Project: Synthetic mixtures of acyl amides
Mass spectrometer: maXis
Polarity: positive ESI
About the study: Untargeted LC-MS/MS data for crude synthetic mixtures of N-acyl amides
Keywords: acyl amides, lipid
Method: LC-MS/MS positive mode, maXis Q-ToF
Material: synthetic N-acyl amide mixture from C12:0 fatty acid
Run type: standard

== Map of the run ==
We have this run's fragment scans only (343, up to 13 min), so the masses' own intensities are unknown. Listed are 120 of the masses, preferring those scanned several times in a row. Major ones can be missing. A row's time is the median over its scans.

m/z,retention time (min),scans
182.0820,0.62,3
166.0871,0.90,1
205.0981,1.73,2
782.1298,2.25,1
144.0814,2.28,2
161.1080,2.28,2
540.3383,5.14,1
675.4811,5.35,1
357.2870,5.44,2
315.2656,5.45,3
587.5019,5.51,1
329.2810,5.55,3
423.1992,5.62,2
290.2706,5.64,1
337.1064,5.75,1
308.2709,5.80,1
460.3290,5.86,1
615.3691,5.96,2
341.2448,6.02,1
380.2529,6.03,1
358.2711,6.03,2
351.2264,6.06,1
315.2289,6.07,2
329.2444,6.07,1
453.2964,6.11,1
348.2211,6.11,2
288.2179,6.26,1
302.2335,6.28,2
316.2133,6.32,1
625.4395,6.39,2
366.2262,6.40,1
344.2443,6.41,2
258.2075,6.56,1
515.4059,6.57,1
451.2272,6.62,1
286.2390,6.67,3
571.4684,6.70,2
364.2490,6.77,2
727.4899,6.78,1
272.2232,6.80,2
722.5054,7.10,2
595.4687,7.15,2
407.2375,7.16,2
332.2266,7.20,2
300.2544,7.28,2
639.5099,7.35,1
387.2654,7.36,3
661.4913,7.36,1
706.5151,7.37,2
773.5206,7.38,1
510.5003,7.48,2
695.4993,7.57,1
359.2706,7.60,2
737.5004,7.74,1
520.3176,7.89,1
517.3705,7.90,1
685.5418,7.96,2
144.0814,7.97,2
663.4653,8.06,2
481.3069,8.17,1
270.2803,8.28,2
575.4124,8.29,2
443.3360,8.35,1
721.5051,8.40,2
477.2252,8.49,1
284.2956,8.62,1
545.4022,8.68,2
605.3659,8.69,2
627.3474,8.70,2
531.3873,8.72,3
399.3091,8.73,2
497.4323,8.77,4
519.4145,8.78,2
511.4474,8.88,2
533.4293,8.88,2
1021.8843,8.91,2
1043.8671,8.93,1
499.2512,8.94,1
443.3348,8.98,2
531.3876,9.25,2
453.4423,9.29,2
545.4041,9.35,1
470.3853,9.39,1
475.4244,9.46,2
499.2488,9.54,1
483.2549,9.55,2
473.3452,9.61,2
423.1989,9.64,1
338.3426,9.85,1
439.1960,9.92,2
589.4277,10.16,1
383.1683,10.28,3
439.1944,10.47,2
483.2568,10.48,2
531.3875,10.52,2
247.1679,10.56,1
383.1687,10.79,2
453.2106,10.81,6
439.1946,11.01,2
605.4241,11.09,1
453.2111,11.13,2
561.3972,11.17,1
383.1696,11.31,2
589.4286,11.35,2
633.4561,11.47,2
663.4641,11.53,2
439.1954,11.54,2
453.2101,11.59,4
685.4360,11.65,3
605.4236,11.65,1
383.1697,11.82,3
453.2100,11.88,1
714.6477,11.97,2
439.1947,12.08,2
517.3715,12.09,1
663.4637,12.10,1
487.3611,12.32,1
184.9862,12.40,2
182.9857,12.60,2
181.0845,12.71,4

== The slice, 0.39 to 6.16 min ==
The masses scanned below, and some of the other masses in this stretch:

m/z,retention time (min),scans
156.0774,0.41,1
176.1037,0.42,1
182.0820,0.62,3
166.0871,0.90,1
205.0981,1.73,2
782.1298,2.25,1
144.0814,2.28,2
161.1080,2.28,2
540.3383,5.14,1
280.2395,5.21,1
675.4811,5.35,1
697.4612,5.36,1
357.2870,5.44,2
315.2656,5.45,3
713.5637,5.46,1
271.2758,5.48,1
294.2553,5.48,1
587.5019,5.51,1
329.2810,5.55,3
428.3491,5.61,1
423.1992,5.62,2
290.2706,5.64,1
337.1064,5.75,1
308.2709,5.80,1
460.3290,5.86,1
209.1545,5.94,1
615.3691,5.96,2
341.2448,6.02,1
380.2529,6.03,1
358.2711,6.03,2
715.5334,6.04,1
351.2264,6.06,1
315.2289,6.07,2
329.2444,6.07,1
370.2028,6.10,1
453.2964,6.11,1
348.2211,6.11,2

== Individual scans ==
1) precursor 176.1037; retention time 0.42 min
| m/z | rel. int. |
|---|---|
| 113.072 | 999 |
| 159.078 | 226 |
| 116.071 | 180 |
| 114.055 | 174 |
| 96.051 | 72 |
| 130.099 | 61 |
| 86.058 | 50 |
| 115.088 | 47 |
Citrulline, NC(=O)NCCCC(N)C(=O)O; C6H13N3O3, [M+H]+. No standard was run.
Candidates for C6H13N3O3 [M+H]+, with the chance of each: Citrulline, NC(=O)NCCCC(N)C(=O)O, p=0.92 | something else, p=0.08
Fragment ions: 113.072 C5H9N2O+ (loss of CH5NO2) | 114.055 C5H8NO2+ (loss of CH6N2O) | 115.088 C5H11N2O+ (loss of CH3NO2) | 116.071 C5H10NO2+ (loss of CH4N2O) | 130.099 C5H12N3O+ (loss of CH2O2)

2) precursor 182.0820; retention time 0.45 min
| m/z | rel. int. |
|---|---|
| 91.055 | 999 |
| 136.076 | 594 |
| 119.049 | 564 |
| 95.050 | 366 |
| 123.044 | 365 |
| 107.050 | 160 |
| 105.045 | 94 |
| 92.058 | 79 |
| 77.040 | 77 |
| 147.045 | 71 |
Tyrosine, C9H11NO3, [M+H]+, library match (level 2). SMILES NC(Cc1ccc(O)cc1)C(=O)O.
Fragment ions: 77.040 C6H5+ phenyl | 91.055 C7H7+ benzyl/tropylium | 95.050 C6H7O+ (loss of C3H5NO2) | 107.050 C7H7O+ hydroxybenzyl | 119.049 C8H7O+ (loss of CH5NO2) | 136.076 C8H10NO+ tyrosine immonium | 147.045 C9H7O2+ (loss of H2O + NH3)

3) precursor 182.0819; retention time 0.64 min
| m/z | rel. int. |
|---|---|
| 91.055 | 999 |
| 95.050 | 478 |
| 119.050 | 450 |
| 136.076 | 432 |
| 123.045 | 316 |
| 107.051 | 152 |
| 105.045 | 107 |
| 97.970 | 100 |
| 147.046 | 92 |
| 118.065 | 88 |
Neutral formula C9H11NO3 ([M+H]+); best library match Tyrosine, SMILES NC(Cc1ccc(O)cc1)C(=O)O.
Fragment ions: 91.055 C7H7+ benzyl/tropylium | 95.050 C6H7O+ (loss of C3H5NO2) | 119.050 C8H7O+ (loss of CH5NO2) | 136.076 C8H10NO+ tyrosine immonium

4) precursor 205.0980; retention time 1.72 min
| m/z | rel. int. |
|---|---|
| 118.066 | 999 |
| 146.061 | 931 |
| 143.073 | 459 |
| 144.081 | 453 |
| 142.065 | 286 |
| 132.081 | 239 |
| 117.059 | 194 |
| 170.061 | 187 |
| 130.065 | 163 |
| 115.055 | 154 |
Level 2: Tryptophan | C11H12N2O2 | [M+H]+ | NC(Cc1c[nH]c2ccccc12)C(=O)O.
Fragment ions: 115.055 C9H7+ (loss of C2H6N2O2) | 118.066 C8H8N+ (loss of C3H5NO2) | 130.065 C9H8N+ indolylmethyl (quinolinium) | 132.081 C9H10N+ (loss of C2H3NO2) | 142.065 C10H8N+ (loss of CH5NO2) | 143.073 C10H9N+• | 144.081 C10H10N+ (loss of CH3NO2) | 146.061 C9H8NO+ (loss of C2H5NO) | 170.061 C11H8NO+ (loss of H2O + NH3)

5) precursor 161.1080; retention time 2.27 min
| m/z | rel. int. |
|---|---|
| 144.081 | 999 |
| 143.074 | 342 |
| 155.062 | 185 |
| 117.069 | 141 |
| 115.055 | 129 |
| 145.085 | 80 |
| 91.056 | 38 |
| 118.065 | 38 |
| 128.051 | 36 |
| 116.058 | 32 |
Likely Tryptamine, NCCc1c[nH]c2ccccc12 (C10H12N2, [M+H]+). Likely class: Indoles and derivatives.
Candidates for C10H12N2 [M+H]+, with the chance of each: Tryptamine, NCCc1c[nH]c2ccccc12, p=0.83 | something else, p=0.17
Fragment ions: 115.055 C9H7+ (loss of CH6N2) | 143.074 C10H9N+• | 144.081 C10H10N+ (loss of NH3)

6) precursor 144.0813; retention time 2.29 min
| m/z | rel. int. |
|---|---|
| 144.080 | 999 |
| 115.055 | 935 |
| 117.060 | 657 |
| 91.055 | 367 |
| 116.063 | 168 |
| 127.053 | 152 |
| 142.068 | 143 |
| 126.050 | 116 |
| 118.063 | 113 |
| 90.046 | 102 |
Appears at about the same time as scan 5, and the two masses fit one molecule, C10H12N2, as [M+H]+ there and [M+H-NH3]+ here. That would make the ion C10H10N+.
Fragment ions: 90.046 C7H6+• | 91.055 C7H7+ (loss of C3H3N) | 115.055 C9H7+ (loss of CH3N) | 116.063 C9H8+• | 144.080 C10H10N+ (precursor)

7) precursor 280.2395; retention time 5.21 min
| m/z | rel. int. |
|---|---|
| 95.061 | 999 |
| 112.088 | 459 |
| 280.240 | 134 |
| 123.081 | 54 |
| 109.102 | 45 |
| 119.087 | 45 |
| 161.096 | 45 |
C16H30N3O+; most likely C16H29N3O as [M+H]+. No structure assigned.
Fragment ions: 95.061 C5H7N2+ (loss of C11H23NO) | 109.102 C8H13+ (loss of C8H17N3O) | 112.088 C5H10N3+ (loss of C11H20O) | 119.087 C9H11+ (loss of C7H19N3O) | 123.081 C8H11O+ (loss of C8H19N3) | 280.240 C16H30N3O+ (precursor)

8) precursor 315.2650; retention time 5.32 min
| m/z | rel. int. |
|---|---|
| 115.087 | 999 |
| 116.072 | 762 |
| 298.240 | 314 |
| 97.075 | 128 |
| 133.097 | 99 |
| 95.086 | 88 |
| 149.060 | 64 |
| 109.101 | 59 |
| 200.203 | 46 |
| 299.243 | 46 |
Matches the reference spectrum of Ornithine-C12:0. Formula C17H34N2O3, ion [M+H]+, structure CCCCCCCCCCCC(=O)NC(CCCN)C(=O)O. Branching and double-bond position are not determined by this spectrum.
Fragment ions: 95.086 C7H11+ | 115.087 C5H11N2O+ | 116.072 C5H10NO2+ (loss of C12H25NO) | 133.097 C5H13N2O2+ (loss of C12H22O) | 200.203 C12H26NO+ (loss of C5H9NO2) | 298.240 C17H32NO3+ (loss of NH3)

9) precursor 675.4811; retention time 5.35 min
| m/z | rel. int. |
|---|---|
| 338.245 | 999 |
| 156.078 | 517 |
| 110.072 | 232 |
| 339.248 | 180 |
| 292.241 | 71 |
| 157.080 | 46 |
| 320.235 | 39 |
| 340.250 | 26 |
Possibly a dimer of the ion at 338.245. Low-mass fragments fit 156.078 C6H10N3O2+, 110.072 C5H8N3+.

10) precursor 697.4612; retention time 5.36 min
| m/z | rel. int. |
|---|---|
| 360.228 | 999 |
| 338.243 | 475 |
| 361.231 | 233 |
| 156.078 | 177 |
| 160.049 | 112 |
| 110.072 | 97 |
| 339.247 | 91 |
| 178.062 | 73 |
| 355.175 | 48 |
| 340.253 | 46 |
Low-mass fragments fit 156.078 C6H10N3O2+, 110.072 C5H8N3+.

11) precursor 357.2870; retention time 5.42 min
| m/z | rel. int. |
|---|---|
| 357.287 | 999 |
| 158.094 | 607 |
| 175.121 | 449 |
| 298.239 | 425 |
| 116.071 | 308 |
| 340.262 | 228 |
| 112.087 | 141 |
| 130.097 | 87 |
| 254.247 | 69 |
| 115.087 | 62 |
[M+H]+ of Arg-C12:0 (C18H36N4O3); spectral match. CCCCCCCCCCCC(=O)NC(CCCN=C(N)N)C(=O)O Chain, branch and double-bond positions are not determined.
Fragment ions: 112.087 C5H10N3+ | 115.087 C5H11N2O+ | 116.071 C5H10NO2+ | 158.094 C6H12N3O2+ (loss of C12H25NO) | 175.121 C6H15N4O2+ (loss of C12H22O) | 298.239 C17H32NO3+ (loss of CH5N3) | 340.262 C18H34N3O3+ (loss of NH3) | 357.287 C18H37N4O3+ (precursor)

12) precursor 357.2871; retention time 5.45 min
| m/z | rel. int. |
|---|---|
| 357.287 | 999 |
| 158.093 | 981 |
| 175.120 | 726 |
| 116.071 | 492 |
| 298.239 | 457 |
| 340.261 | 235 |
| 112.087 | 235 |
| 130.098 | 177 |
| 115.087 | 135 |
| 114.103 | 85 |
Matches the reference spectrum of Arg-C12:0. Formula C18H36N4O3, ion [M+H]+, structure CCCCCCCCCCCC(=O)NC(CCCN=C(N)N)C(=O)O. Branching and double-bond position are not determined by this spectrum.
Fragment ions: 112.087 C5H10N3+ | 114.103 C5H12N3+ | 115.087 C5H11N2O+ | 116.071 C5H10NO2+ | 130.098 C5H12N3O+ | 158.093 C6H12N3O2+ (loss of C12H25NO) | 175.120 C6H15N4O2+ (loss of C12H22O) | 298.239 C17H32NO3+ (loss of CH5N3) | 340.261 C18H34N3O3+ (loss of NH3) | 357.287 C18H37N4O3+ (precursor)

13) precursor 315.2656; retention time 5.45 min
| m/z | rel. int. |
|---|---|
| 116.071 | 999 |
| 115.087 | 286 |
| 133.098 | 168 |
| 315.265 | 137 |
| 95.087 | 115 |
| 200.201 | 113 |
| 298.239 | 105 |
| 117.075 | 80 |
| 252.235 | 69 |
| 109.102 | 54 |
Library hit: Ornithine-C12:0; C17H34N2O3; [M+H]+; CCCCCCCCCCCC(=O)NC(CCCN)C(=O)O. Branching and double-bond position are not determined by this spectrum.
Fragment ions: 95.087 C7H11+ | 109.102 C8H13+ | 115.087 C5H11N2O+ | 116.071 C5H10NO2+ (loss of C12H25NO) | 133.098 C5H13N2O2+ (loss of C12H22O) | 200.201 C12H26NO+ (loss of C5H9NO2) | 298.239 C17H32NO3+ (loss of NH3) | 315.265 C17H35N2O3+ (precursor)

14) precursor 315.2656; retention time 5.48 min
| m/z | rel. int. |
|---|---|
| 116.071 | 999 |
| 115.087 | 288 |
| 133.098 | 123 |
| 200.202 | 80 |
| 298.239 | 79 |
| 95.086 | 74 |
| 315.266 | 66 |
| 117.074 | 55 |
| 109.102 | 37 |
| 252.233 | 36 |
Neutral formula C17H34N2O3 ([M+H]+); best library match Ornithine-C12:0, SMILES CCCCCCCCCCCC(=O)NC(CCCN)C(=O)O. Branching and double-bond position are not determined by this spectrum.
Fragment ions: 95.086 C7H11+ | 109.102 C8H13+ | 115.087 C5H11N2O+ | 116.071 C5H10NO2+ (loss of C12H25NO) | 133.098 C5H13N2O2+ (loss of C12H22O) | 200.202 C12H26NO+ (loss of C5H9NO2) | 252.233 C16H30NO+ (loss of CH5NO2) | 298.239 C17H32NO3+ (loss of NH3) | 315.266 C17H35N2O3+ (precursor)

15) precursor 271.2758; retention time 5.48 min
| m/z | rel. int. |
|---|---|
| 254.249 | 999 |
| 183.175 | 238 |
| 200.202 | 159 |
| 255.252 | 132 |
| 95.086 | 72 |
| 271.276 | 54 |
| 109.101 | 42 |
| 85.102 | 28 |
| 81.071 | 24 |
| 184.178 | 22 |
The ion is C16H35N2O+. Likely class: Fatty Acyls.
Fragment ions: 95.086 C7H11+ | 109.101 C8H13+ | 183.175 C12H23O+ (loss of C4H12N2) | 200.202 C12H26NO+ (loss of C4H9N) | 254.249 C16H32NO+ (loss of NH3) | 271.276 C16H35N2O+ (precursor)

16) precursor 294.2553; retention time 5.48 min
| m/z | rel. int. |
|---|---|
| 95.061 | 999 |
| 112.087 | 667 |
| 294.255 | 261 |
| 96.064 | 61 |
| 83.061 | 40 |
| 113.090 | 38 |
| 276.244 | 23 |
The ion is C17H32N3O+. Likely class: Fatty Acyls.
Fragment ions: 95.061 C5H7N2+ (loss of C12H25NO) | 112.087 C5H10N3+ (loss of C12H22O) | 294.255 C17H32N3O+ (precursor)

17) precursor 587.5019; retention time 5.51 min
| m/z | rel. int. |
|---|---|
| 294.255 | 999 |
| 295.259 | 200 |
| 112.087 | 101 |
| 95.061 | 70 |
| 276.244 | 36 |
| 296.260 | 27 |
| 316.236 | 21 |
Possibly a dimer of the ion at 294.255. Low-mass fragments fit 112.087 C5H10N3+, 95.061 C5H7N2+.

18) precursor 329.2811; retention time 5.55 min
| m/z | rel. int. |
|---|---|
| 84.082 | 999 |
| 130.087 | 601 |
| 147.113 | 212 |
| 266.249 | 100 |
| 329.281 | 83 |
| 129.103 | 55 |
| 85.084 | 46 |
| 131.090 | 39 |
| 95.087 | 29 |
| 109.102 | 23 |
[M+H]+ of C18H36N2O3; a weak lead is Lauroyl Lysine, CCCCCCCCCCCC(=O)NCCCCC(N)C(=O)O or something close to it.
Fragment ions: 84.082 C5H10N+ | 129.103 C6H13N2O+ | 130.087 C6H12NO2+ (loss of C12H25NO) | 147.113 C6H15N2O2+ (loss of C12H22O) | 266.249 C17H32NO+ (loss of CH5NO2) | 329.281 C18H37N2O3+ (precursor)

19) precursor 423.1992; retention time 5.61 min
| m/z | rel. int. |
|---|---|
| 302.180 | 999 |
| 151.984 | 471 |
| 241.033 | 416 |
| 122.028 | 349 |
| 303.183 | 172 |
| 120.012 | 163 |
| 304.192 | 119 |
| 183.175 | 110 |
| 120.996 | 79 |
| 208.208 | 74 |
[M+H]+ of C18H34N2O5S2; a weak lead is CCCCCCCCCCCC(=O)NC(CSSCC(N)C(=O)O)C(=O)O or something close to it. Likely class: Carboxylic acids and derivatives.
Fragment ions: 120.012 C3H6NO2S+ | 120.996 C3H5O3S+ | 122.028 C3H8NO2S+ | 151.984 C3H6NO2S2+ | 183.175 C12H23O+ | 208.208 C14H26N+ | 241.033 C6H13N2O4S2+ (loss of C12H22O) | 302.180 C15H28NO3S+ (loss of C3H7NO2S) | 304.192 C18H26NO3+

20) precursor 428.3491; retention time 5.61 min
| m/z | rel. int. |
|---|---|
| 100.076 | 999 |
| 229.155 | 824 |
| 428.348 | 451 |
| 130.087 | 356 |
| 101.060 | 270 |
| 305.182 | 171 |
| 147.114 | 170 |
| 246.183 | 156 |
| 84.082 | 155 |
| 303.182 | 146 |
Low-mass fragments fit 147.114 C6H15N2O2+, 100.076 C5H10NO+.

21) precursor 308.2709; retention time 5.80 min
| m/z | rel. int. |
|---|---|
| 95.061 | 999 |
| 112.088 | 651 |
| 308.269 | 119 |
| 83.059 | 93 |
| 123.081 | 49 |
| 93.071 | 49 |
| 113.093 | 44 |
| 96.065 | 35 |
C18H34N3O+; most likely C18H33N3O as [M+H]+. No structure assigned. Likely class: Fatty Acyls.
Fragment ions: 93.071 C7H9+ | 95.061 C5H7N2+ | 112.088 C5H10N3+ (loss of C13H24O) | 123.081 C8H11O+ (loss of C10H23N3) | 308.269 C18H34N3O+ (precursor)

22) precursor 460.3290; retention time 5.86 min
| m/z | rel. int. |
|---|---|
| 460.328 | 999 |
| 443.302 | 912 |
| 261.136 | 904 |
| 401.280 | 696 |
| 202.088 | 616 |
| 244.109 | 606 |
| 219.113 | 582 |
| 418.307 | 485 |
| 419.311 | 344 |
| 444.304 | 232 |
Precursor loses NH3 to 443.302.

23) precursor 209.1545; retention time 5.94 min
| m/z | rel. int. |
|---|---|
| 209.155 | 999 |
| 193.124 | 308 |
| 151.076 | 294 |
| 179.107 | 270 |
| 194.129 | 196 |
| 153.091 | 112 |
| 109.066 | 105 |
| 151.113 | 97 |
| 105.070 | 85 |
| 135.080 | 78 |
C13H21O2+; most likely C13H20O2 as [M+H]+. No structure assigned.
Fragment ions: 105.070 C8H9+ (loss of C5H12O2) | 109.066 C7H9O+ (loss of C6H12O) | 151.076 C9H11O2+ (loss of C4H10) | 151.113 C10H15O+ (loss of C3H6O) | 153.091 C9H13O2+ (loss of C4H8) | 179.107 C11H15O2+ (loss of C2H6) | 193.124 C12H17O2+ (loss of CH4) | 209.155 C13H21O2+ (precursor)

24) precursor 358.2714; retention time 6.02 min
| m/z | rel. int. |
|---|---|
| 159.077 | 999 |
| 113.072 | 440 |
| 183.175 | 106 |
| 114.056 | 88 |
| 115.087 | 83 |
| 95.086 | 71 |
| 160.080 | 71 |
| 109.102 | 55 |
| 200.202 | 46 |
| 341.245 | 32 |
Level 2: Citrulline-C12:0 | C18H35N3O4 | [M+H]+ | CCCCCCCCCCCC(=O)NC(CCCNC(N)=O)C(=O)O The spectrum does not place double bonds or branches.
Fragment ions: 95.086 C7H11+ | 109.102 C8H13+ | 113.072 C5H9N2O+ | 114.056 C5H8NO2+ | 115.087 C5H11N2O+ | 159.077 C6H11N2O3+ (loss of C12H25NO) | 183.175 C12H23O+ (loss of C6H13N3O3) | 200.202 C12H26NO+ (loss of C6H10N2O3) | 341.245 C18H33N2O4+ (loss of NH3)

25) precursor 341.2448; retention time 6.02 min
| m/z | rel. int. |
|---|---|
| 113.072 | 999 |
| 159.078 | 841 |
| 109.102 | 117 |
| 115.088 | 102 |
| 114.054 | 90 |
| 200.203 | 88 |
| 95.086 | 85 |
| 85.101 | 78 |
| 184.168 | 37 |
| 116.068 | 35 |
Appears at about the same time as scan 24, and the two masses fit one molecule, C18H35N3O4, as [M+H]+ there and [M+H-NH3]+ here. The ion is then C18H33N2O4+.
Fragment ions: 85.101 C6H13+ | 95.086 C7H11+ | 109.102 C8H13+ | 113.072 C5H9N2O+ | 159.078 C6H11N2O3+ (loss of C12H22O)

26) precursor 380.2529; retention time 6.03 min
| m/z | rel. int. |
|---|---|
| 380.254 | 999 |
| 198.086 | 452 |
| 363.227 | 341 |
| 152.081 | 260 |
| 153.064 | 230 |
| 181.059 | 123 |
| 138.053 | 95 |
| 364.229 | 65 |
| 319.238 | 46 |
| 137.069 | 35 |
Appears at about the same time as scan 24, and the two masses fit one molecule, C18H35N3O4, as [M+H]+ there and [M+Na]+ here. [M+Na]+ of C18H35N3O4; a weak lead is Citrulline-C12:0, CCCCCCCCCCCC(=O)NC(CCCNC(N)=O)C(=O)O or something close to it. The candidate was generated in silico.
Fragment ions: 137.069 C5H10N2NaO+ | 138.053 C5H9NNaO2+ | 152.081 C5H11N3NaO+ | 153.064 C5H10N2NaO2+ | 181.059 C6H10N2NaO3+ (loss of C12H25NO) | 198.086 C6H13N3NaO3+ (loss of C12H22O) | 319.238 C17H32N2NaO2+ (loss of CH3NO2) | 363.227 C18H32N2NaO4+ (loss of NH3) | 380.254 C18H35N3NaO4+ (precursor)

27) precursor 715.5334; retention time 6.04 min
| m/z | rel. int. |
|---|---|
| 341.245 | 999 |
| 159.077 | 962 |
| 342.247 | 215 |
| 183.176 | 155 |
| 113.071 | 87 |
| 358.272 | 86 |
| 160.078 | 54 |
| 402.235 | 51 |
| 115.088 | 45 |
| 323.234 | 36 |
Comes out with scan 24, and together they fit one molecule, C18H35N3O4, as [M+H]+ there and [2M+H]+ here. From this scan alone: Low-mass fragments fit 159.077 C6H11N2O3+, 113.071 C5H9N2O+.

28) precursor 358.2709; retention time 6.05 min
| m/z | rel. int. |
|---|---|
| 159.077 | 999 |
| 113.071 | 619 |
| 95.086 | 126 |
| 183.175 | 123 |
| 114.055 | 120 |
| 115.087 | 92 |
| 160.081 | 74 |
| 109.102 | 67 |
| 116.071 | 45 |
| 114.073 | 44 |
Putatively Citrulline-C12:0 (C18H35N3O4, [M+H]+): CCCCCCCCCCCC(=O)NC(CCCNC(N)=O)C(=O)O Chain, branch and double-bond positions are not determined.
Fragment ions: 95.086 C7H11+ | 109.102 C8H13+ | 113.071 C5H9N2O+ | 114.055 C5H8NO2+ | 115.087 C5H11N2O+ | 116.071 C5H10NO2+ | 159.077 C6H11N2O3+ (loss of C12H25NO) | 183.175 C12H23O+ (loss of C6H13N3O3)

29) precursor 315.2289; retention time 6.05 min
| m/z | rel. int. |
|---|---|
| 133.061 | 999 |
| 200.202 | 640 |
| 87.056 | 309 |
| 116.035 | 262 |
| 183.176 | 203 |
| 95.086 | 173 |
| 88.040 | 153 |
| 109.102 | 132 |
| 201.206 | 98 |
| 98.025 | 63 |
C16H31N2O4+; most likely C16H30N2O4 as [M+H]+. No structure assigned. Likely class: Carboxylic acids and derivatives.
Fragment ions: 87.056 C3H7N2O+ | 88.040 C3H6NO2+ | 95.086 C7H11+ | 109.102 C8H13+ | 116.035 C4H6NO3+ (loss of C12H25NO) | 133.061 C4H9N2O3+ (loss of C12H22O) | 183.176 C12H23O+ (loss of C4H8N2O3) | 200.202 C12H26NO+ (loss of C4H5NO3)

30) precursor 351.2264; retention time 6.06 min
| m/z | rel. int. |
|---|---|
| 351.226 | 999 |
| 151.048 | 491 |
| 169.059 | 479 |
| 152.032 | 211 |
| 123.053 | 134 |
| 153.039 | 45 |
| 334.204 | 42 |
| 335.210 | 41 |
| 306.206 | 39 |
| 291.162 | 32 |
C17H32N2NaO4+; most likely C17H32N2O4 as [M+Na]+. No structure assigned.
Candidates for C17H32N2O4 [M+Na]+, with the chance of each: 5-amino-2-(dodecanoylamino)-5-oxopentanoic acid, CCCCCCCCCCCC(=O)NC(CCC(N)=O)C(=O)O, p=0.17 | something else, p=0.83
Fragment ions: 151.048 C5H8N2NaO2+ | 152.032 C5H7NNaO3+ (loss of C12H25NO) | 169.059 C5H10N2NaO3+ (loss of C12H22O) | 306.206 C16H29NNaO3+ (loss of CH3NO) | 351.226 C17H32N2NaO4+ (precursor)

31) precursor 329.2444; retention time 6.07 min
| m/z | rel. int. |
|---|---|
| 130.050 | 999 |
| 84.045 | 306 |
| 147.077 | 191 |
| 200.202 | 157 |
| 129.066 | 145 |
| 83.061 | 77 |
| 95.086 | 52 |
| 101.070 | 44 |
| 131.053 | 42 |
Elutes with scan 30, and together they fit one molecule, C17H32N2O4, as [M+Na]+ there and [M+H]+ here. Level 2: C17H32N2O4 | [M+H]+ | CCCCCCCCCCCC(=O)NC(CCC(N)=O)C(=O)O Chain, branch and double-bond positions are not determined.
Fragment ions: 83.061 C4H7N2+ | 84.045 C4H6NO+ | 95.086 C7H11+ | 129.066 C5H9N2O2+ | 130.050 C5H8NO3+ (loss of C12H25NO) | 147.077 C5H11N2O3+ (loss of C12H22O) | 200.202 C12H26NO+ (loss of C5H7NO3)

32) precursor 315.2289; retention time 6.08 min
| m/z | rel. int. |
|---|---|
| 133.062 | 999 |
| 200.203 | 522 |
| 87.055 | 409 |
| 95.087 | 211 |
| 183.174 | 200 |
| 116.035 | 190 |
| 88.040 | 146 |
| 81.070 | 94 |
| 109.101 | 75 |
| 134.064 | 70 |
C16H31N2O4+; most likely C16H30N2O4 as [M+H]+. No structure assigned.
Fragment ions: 81.070 C6H9+ | 87.055 C3H7N2O+ | 88.040 C3H6NO2+ | 95.087 C7H11+ | 116.035 C4H6NO3+ (loss of C12H25NO) | 133.062 C4H9N2O3+ (loss of C12H22O) | 200.203 C12H26NO+ (loss of C4H5NO3)

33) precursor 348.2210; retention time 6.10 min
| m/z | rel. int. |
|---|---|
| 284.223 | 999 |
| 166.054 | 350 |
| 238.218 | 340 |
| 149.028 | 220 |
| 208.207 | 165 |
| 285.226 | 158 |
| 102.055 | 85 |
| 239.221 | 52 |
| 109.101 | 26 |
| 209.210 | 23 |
C17H34NO4S+; most likely C17H33NO4S as [M+H]+. No structure assigned.
Candidates for C17H33NO4S [M+H]+, with the chance of each: 2-(dodecanoylamino)-4-methylsulfinylbutanoic acid, CCCCCCCCCCCC(=O)NC(CCS(C)=O)C(=O)O (in silico), p=0.15 | something else, p=0.85
Fragment ions: 102.055 C4H8NO2+ | 149.028 C5H9O3S+ (loss of C12H25NO) | 166.054 C5H12NO3S+ (loss of C12H22O) | 208.207 C14H26N+ (loss of C3H8O4S) | 238.218 C15H28NO+ (loss of C2H6O3S) | 284.223 C16H30NO3+ (loss of CH4OS)

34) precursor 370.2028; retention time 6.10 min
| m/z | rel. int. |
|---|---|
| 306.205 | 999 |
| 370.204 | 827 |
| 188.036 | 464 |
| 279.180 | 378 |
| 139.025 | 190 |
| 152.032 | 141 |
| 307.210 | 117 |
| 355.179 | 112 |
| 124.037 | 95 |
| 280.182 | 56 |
Appears at about the same time as scan 33, and the two masses fit one molecule, C17H33NO4S, as [M+H]+ there and [M+Na]+ here. So this ion is probably C17H33NNaO4S+.
Fragment ions: 124.037 C4H7NNaO2+ | 152.032 C5H7NNaO3+ | 188.036 C5H11NNaO3S+ (loss of C12H22O) | 306.205 C16H29NNaO3+ (loss of CH4OS) | 370.204 C17H33NNaO4S+ (precursor)

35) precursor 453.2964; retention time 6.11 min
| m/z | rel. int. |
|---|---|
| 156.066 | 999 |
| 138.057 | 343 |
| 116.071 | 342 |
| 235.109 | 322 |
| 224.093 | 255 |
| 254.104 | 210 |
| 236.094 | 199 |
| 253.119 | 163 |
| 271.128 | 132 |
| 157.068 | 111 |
Low-mass fragments fit 156.066 C7H10NO3+, 116.071 C5H10NO2+.

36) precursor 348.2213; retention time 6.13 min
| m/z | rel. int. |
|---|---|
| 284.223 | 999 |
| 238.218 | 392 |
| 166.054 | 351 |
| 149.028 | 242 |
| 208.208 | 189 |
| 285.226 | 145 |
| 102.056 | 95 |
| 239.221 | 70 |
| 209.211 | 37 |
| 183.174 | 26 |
C17H34NO4S+; most likely C17H33NO4S as [M+H]+. No structure assigned.
Candidates for C17H33NO4S [M+H]+, with the chance of each: 2-(dodecanoylamino)-4-methylsulfinylbutanoic acid, CCCCCCCCCCCC(=O)NC(CCS(C)=O)C(=O)O (in silico), p=0.15 | something else, p=0.85
Fragment ions: 102.056 C4H8NO2+ | 149.028 C5H9O3S+ (loss of C12H25NO) | 166.054 C5H12NO3S+ (loss of C12H22O) | 208.208 C14H26N+ (loss of C3H8O4S) | 238.218 C15H28NO+ (loss of C2H6O3S) | 284.223 C16H30NO3+ (loss of CH4OS)

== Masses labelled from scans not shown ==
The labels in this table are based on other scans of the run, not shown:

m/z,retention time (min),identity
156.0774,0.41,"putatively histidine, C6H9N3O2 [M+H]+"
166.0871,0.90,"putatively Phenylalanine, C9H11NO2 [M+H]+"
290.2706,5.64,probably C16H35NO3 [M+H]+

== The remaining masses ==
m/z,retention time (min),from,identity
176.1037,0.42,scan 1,"Citrulline, C6H13N3O3 [M+H]+"
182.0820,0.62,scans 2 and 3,"putatively Tyrosine, C9H11NO3 [M+H]+"
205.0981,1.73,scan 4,"putatively Tryptophan, C11H12N2O2 [M+H]+"
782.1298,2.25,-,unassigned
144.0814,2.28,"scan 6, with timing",probably [M+H-NH3]+ of the molecule that gives 161.1080 (likely Tryptamine)
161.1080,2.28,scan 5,"likely Tryptamine, C10H12N2 [M+H]+"
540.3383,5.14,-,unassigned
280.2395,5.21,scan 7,probably C16H29N3O [M+H]+
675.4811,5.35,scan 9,unassigned
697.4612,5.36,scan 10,unassigned
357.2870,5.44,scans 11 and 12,"putatively Arg-C12:0 or an isomer, C18H36N4O3 [M+H]+"
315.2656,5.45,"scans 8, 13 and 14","putatively Ornithine-C12:0 or an isomer, C17H34N2O3 [M+H]+"
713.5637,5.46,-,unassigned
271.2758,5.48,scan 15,C16H35N2O+
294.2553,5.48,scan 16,C17H32N3O+
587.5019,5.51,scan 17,unassigned
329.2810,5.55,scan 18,"tentatively Lauroyl Lysine or an isomer, C18H36N2O3 [M+H]+"
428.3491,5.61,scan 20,unassigned
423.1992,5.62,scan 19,"tentatively CCCCCCCCCCCC(=O)NC(CSSCC(N)C(=O)O)C(=O)O or an isomer, C18H34N2O5S2 [M+H]+"
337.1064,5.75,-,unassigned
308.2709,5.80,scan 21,probably C18H33N3O [M+H]+
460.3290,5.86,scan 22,unassigned
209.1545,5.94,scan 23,probably C13H20O2 [M+H]+
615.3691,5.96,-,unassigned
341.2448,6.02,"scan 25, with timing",probably [M+H-NH3]+ of the molecule that gives 358.2711 (putatively Citrulline-C12:0 or an isomer)
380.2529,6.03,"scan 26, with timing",probably [M+Na]+ of the molecule that gives 358.2711 (putatively Citrulline-C12:0 or an isomer)
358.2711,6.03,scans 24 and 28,"putatively Citrulline-C12:0 or an isomer, C18H35N3O4 [M+H]+"
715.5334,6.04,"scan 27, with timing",probably [2M+H]+ of the molecule that gives 358.2711 (putatively Citrulline-C12:0 or an isomer)
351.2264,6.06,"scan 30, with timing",probably [M+Na]+ of the molecule that gives 329.2444 (putatively CCCCCCCCCCCC(=O)NC(CCC(N)=O)C(=O)O or an isomer)
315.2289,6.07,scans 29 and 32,probably C16H30N2O4 [M+H]+
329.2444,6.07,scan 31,"putatively CCCCCCCCCCCC(=O)NC(CCC(N)=O)C(=O)O or an isomer, C17H32N2O4 [M+H]+"
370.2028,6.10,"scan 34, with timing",probably [M+Na]+ of the molecule that gives 348.2211 (C17H33NO4S)
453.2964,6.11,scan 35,unassigned
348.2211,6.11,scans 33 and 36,probably C17H33NO4S [M+H]+

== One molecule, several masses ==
- At 2.28 min, 2 masses probably come from one molecule, likely Tryptamine (C10H12N2): 161.1080 [M+H]+ and 144.0814 [M+H-NH3]+.
- At 6.03 min, 4 masses probably come from one molecule, putatively Citrulline-C12:0 or an isomer (C18H35N3O4): 358.2711 [M+H]+, 380.2529 [M+Na]+, 715.5334 [2M+H]+ and 341.2448 [M+H-NH3]+.
- At 6.07 min, 2 masses probably come from one molecule, putatively CCCCCCCCCCCC(=O)NC(CCC(N)=O)C(=O)O or an isomer (C17H32N2O4): 329.2444 [M+H]+ and 351.2264 [M+Na]+.
- At 6.11 min, 2 masses probably come from one molecule, C17H33NO4S: 348.2211 [M+H]+ and 370.2028 [M+Na]+.